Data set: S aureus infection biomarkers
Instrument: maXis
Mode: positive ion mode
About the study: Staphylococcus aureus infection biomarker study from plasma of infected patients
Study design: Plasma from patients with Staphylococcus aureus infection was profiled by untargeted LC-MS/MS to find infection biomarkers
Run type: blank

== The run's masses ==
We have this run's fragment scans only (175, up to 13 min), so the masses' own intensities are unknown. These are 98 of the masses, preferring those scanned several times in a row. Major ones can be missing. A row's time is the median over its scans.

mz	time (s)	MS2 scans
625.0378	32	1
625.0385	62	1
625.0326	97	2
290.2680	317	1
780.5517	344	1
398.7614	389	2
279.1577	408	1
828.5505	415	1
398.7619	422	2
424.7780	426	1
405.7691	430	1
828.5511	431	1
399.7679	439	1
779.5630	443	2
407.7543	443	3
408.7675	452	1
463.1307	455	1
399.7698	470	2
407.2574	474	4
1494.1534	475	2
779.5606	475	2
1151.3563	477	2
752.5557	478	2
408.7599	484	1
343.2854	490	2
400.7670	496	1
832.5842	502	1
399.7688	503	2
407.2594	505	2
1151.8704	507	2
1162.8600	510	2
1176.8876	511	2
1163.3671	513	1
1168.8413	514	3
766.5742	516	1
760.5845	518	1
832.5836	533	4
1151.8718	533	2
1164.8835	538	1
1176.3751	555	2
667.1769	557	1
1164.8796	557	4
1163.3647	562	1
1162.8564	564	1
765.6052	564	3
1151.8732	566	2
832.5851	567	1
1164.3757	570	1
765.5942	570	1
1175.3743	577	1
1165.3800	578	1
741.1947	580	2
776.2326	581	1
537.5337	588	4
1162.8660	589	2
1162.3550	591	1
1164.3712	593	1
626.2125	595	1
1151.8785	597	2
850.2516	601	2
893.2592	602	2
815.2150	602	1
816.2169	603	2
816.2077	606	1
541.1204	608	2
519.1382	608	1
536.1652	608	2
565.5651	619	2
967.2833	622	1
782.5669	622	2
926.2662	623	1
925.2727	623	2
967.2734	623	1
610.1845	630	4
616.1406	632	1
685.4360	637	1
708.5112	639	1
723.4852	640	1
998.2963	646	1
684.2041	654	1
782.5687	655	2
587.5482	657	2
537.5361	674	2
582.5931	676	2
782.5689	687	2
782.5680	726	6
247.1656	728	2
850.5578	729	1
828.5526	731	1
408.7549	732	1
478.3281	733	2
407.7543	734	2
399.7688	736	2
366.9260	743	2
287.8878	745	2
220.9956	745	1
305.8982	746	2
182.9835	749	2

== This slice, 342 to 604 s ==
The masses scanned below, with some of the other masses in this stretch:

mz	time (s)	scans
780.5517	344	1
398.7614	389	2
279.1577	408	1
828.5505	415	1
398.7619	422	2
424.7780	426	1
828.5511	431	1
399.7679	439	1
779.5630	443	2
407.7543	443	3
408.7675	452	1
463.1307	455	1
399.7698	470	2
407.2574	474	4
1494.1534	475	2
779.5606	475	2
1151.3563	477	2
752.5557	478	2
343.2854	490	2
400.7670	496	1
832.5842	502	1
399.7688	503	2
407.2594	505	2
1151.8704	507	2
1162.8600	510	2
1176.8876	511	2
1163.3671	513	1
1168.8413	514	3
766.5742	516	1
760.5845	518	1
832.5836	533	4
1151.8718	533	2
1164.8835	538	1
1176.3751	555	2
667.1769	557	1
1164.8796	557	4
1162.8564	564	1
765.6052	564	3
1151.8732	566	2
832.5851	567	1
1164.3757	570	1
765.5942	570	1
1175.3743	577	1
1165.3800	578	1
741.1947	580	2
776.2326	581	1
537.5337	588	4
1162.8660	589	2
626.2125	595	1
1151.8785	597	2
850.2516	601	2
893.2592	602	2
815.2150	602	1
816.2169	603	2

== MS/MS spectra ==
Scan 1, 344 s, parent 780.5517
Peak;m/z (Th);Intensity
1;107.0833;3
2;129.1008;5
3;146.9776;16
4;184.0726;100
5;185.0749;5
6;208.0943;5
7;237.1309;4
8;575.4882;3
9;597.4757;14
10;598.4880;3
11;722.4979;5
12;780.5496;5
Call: Best ion formula, uncertain: C42H80NNaO8P+. Confidence 0.62. Class: Glycerophospholipids.

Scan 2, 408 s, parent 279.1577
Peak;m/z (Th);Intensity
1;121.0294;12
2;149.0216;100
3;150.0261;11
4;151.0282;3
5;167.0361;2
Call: Tentatively Dibutyl phthalate, CCCCOC(=O)c1ccccc1C(=O)OCCCC or a related isomer (C16H22O4, [M+H]+). Confidence 0.52. Class: Benzene and substituted derivatives.
Annotated peaks: 149.0216 = C8H5O3+ (C8H18O lost); 121.0294 = C7H5O2+ (C9H18O2 lost)

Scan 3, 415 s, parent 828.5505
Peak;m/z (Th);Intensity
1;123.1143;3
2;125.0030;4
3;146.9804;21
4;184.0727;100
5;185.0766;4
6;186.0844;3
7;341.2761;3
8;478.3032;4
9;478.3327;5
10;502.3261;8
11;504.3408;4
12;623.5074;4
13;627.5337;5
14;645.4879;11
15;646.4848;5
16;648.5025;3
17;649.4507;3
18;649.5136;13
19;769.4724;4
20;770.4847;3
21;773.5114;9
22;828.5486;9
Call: Best ion formula, uncertain: C46H80NNaO8P+. Confidence 0.63. Class: Glycerophospholipids.
Annotated peaks: 828.5486 = precursor; 769.4724 = C43H71NaO8P+ (C3H9N lost); 146.9804 = C2H5NaO4P+

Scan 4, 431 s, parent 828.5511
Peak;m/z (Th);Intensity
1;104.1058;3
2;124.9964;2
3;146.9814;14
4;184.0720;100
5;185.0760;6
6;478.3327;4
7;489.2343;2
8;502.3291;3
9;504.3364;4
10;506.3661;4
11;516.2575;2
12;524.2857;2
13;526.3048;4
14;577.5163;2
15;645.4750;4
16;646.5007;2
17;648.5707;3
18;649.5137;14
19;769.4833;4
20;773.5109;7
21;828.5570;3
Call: Probably PC 40:9, C48H78NO8P, as [M+H]+. Confidence 0.76.
Annotated peaks: 828.5570 = precursor; 773.5109 = C45H74O8P+ (C3H5N lost)

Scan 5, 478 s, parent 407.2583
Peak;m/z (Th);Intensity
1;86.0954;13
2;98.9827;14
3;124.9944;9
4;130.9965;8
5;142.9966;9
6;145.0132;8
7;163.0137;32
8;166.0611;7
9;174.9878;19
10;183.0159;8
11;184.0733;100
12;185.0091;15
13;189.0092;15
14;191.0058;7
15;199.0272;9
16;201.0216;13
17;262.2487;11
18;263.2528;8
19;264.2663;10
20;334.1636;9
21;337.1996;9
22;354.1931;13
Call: Low-mass fragments fit 142.9966 C5H3O5+, 86.0954 C5H12N+. Formula: undetermined. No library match.

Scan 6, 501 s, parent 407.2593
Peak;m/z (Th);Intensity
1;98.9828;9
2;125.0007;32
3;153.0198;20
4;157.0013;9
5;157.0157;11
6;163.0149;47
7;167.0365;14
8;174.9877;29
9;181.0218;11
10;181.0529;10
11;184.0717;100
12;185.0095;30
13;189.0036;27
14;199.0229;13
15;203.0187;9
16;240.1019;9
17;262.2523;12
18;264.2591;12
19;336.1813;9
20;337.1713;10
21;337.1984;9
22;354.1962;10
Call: Formula: undetermined. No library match.

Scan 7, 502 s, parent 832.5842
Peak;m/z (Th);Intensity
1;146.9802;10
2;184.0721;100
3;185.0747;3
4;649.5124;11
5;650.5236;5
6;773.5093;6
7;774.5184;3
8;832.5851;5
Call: Best ion formula, uncertain: C46H84NNaO8P+. Confidence 0.61. Class: Glycerophospholipids.
Annotated peaks: 832.5851 = precursor; 773.5093 = C43H75NaO8P+ (C3H9N lost); 146.9802 = C2H5NaO4P+

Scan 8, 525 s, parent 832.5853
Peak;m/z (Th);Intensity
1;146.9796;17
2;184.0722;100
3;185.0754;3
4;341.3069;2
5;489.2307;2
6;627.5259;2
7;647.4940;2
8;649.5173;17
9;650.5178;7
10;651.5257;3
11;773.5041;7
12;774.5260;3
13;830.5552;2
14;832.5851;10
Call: Best ion formula, uncertain: C46H84NNaO8P+. Confidence 0.61. Class: Glycerophospholipids.
Annotated peaks: 832.5851 = precursor; 773.5041 = C43H75NaO8P+ (C3H9N lost)

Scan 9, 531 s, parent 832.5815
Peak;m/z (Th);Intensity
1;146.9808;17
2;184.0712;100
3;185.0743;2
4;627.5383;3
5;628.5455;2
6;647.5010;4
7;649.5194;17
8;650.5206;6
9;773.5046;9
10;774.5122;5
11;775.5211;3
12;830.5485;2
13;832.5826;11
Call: Best ion formula, uncertain: C46H84NNaO8P+. Confidence 0.61. Class: Glycerophospholipids.
Annotated peaks: 832.5826 = precursor; 773.5046 = C43H75NaO8P+ (C3H9N lost); 146.9808 = C2H5NaO4P+

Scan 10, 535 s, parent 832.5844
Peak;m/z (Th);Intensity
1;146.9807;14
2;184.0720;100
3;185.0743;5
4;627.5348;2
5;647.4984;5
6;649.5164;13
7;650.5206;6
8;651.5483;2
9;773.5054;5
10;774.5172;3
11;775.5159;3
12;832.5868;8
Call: Best ion formula, uncertain: C46H84NNaO8P+. Confidence 0.61. Class: Glycerophospholipids.
Annotated peaks: 832.5868 = precursor; 773.5054 = C43H75NaO8P+ (C3H9N lost); 146.9807 = C2H5NaO4P+

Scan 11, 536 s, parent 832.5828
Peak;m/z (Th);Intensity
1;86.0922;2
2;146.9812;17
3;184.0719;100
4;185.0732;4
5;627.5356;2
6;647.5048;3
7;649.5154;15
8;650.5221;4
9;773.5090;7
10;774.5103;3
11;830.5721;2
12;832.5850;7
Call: Best ion formula, uncertain: C46H84NNaO8P+. Confidence 0.61. Class: Glycerophospholipids.
Annotated peaks: 832.5850 = precursor; 773.5090 = C43H75NaO8P+ (C3H9N lost); 146.9812 = C2H5NaO4P+

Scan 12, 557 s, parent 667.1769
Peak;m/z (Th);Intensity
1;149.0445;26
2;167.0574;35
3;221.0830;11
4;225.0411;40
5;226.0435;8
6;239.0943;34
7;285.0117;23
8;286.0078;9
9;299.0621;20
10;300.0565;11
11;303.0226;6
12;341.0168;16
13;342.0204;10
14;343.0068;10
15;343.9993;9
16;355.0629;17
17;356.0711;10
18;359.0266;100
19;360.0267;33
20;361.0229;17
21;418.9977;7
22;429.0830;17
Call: Reads as siloxane background ion. Confidence 0.95.

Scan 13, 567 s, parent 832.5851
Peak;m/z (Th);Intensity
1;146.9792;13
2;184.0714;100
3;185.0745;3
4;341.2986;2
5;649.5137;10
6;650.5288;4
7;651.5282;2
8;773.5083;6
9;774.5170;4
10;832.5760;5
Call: Best ion formula, uncertain: C46H84NNaO8P+. Confidence 0.61. Class: Glycerophospholipids.
Annotated peaks: 832.5760 = precursor; 773.5083 = C43H75NaO8P+ (C3H9N lost)

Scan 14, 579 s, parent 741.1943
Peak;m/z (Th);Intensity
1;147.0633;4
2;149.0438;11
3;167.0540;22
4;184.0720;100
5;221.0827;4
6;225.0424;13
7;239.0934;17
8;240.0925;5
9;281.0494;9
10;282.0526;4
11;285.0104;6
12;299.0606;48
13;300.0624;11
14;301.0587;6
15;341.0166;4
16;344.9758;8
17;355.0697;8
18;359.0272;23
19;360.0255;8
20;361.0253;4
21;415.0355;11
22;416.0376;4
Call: Reads as siloxane background ion. Confidence 0.95.

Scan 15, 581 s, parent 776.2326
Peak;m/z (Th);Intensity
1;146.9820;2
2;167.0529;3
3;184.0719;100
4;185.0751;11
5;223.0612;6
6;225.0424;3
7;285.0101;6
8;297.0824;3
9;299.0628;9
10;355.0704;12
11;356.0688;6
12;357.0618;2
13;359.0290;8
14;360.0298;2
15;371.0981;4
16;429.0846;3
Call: Reads as siloxane background ion. Confidence 0.95.

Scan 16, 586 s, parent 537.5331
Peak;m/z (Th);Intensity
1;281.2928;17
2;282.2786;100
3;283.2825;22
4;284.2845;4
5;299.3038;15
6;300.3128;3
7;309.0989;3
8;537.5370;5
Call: Tentatively N-[2-(hexadecanoylamino)ethyl]hexadecanamide, CCCCCCCCCCCCCCCC(=O)NCCNC(=O)CCCCCCCCCCCCCCC or a related isomer (C34H68N2O2, [M+H]+). Confidence 0.68. Class: Fatty Acyls.
Annotated peaks: 537.5370 = precursor; 299.3038 = C18H39N2O+; 282.2786 = C18H36NO+; 281.2928 = C18H37N2+

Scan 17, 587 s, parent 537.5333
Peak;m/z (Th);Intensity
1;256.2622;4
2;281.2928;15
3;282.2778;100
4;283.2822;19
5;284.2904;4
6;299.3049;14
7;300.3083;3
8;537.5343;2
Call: Tentatively N-[2-(hexadecanoylamino)ethyl]hexadecanamide, CCCCCCCCCCCCCCCC(=O)NCCNC(=O)CCCCCCCCCCCCCCC or a related isomer (C34H68N2O2, [M+H]+). Confidence 0.68. Class: Fatty Acyls.
Annotated peaks: 537.5343 = precursor; 299.3049 = C18H39N2O+; 282.2778 = C18H36NO+; 281.2928 = C18H37N2+

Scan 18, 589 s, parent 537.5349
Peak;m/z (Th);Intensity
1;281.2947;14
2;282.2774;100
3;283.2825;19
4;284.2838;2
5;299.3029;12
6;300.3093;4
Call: Tentatively N-[2-(hexadecanoylamino)ethyl]hexadecanamide, CCCCCCCCCCCCCCCC(=O)NCCNC(=O)CCCCCCCCCCCCCCC or a related isomer (C34H68N2O2, [M+H]+). Confidence 0.68. Class: Fatty Acyls.
Annotated peaks: 299.3029 = C18H39N2O+; 282.2774 = C18H36NO+; 281.2947 = C18H37N2+

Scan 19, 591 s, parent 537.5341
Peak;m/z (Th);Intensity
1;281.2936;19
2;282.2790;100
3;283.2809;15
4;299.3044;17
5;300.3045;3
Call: Tentatively N-[2-(hexadecanoylamino)ethyl]hexadecanamide, CCCCCCCCCCCCCCCC(=O)NCCNC(=O)CCCCCCCCCCCCCCC or a related isomer (C34H68N2O2, [M+H]+). Confidence 0.68. Class: Fatty Acyls.
Annotated peaks: 299.3044 = C18H39N2O+; 282.2790 = C18H36NO+; 281.2936 = C18H37N2+

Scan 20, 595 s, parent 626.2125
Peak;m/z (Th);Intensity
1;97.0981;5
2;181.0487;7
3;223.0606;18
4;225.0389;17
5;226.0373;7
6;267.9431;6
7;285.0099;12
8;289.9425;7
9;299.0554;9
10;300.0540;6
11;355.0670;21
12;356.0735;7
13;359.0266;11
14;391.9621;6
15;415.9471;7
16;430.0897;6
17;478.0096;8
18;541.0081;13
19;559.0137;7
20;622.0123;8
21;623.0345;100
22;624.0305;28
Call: Reads as siloxane background ion. A better scan would help confirm this. Confidence 0.93.

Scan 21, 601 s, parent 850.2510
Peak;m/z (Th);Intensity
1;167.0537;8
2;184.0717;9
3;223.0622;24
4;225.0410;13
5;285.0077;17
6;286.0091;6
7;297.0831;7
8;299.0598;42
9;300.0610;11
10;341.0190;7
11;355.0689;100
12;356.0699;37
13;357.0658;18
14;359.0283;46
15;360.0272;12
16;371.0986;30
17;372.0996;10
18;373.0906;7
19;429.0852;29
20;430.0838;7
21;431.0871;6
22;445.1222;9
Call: Reads as siloxane background ion. Confidence 0.95.

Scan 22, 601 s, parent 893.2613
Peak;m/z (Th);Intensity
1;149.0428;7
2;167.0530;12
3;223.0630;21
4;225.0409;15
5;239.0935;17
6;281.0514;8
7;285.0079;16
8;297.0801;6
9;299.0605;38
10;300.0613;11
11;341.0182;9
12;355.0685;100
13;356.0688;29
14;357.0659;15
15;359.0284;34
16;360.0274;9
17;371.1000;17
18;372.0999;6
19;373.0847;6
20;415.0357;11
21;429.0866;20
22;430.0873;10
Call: Reads as siloxane background ion. Confidence 0.95.

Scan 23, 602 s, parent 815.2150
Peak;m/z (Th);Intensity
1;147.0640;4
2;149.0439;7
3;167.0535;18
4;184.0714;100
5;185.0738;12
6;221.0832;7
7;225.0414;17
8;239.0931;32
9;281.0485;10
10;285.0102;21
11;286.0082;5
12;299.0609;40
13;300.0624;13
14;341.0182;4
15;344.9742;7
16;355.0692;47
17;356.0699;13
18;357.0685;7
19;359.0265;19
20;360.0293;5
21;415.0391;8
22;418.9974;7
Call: Reads as siloxane background ion. A better scan would help confirm this. Confidence 0.93.

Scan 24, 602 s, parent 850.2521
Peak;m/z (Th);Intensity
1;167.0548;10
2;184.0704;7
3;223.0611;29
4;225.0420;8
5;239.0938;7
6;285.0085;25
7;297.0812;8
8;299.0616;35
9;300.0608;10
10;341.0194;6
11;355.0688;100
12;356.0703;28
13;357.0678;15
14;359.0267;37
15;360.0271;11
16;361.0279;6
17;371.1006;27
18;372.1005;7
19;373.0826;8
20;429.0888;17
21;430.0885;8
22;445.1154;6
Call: Reads as siloxane background ion. Confidence 0.95.

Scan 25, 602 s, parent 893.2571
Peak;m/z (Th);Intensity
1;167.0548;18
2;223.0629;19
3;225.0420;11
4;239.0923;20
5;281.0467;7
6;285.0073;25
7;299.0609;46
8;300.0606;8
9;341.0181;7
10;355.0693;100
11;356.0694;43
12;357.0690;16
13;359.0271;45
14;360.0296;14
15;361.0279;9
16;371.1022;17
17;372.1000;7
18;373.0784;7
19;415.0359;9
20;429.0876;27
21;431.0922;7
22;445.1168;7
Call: Reads as siloxane background ion. Confidence 0.95.

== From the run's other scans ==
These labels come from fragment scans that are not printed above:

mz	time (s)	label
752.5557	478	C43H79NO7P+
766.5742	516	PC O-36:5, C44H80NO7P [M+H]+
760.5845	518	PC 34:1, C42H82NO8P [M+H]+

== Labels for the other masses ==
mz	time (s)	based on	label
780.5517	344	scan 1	tentatively C42H80NNaO8P+
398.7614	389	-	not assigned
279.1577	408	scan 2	tentatively Dibutyl phthalate or an isomer, C16H22O4 [M+H]+, usually a lab contaminant
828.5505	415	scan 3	tentatively C46H80NNaO8P+
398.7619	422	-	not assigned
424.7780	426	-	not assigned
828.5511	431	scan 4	likely PC 40:9, C48H78NO8P [M+H]+
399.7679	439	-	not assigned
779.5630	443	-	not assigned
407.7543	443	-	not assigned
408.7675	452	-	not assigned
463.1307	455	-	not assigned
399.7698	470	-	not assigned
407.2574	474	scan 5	not assigned
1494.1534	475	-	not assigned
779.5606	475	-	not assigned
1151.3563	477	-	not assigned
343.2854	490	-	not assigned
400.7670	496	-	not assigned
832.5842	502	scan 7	tentatively C46H84NNaO8P+
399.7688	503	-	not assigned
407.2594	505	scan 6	not assigned
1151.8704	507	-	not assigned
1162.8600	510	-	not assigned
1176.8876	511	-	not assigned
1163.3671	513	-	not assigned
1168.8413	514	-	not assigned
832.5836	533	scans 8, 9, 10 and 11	tentatively C46H84NNaO8P+
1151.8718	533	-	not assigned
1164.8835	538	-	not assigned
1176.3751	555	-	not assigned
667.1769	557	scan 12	probably a siloxane background ion
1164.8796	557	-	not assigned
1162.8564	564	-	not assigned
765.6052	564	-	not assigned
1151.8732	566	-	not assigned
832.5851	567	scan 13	tentatively C46H84NNaO8P+
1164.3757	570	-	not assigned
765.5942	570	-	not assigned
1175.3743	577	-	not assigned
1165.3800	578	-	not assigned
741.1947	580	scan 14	probably a siloxane background ion
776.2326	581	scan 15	probably a siloxane background ion
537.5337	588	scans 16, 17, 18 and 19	tentatively N-[2-(hexadecanoylamino)ethyl]hexadecanamide or an isomer, C34H68N2O2 [M+H]+, usually a lab contaminant
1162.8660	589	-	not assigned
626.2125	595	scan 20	probably a siloxane background ion
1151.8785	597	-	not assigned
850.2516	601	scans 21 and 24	probably a siloxane background ion
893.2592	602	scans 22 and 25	probably a siloxane background ion
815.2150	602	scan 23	probably a siloxane background ion
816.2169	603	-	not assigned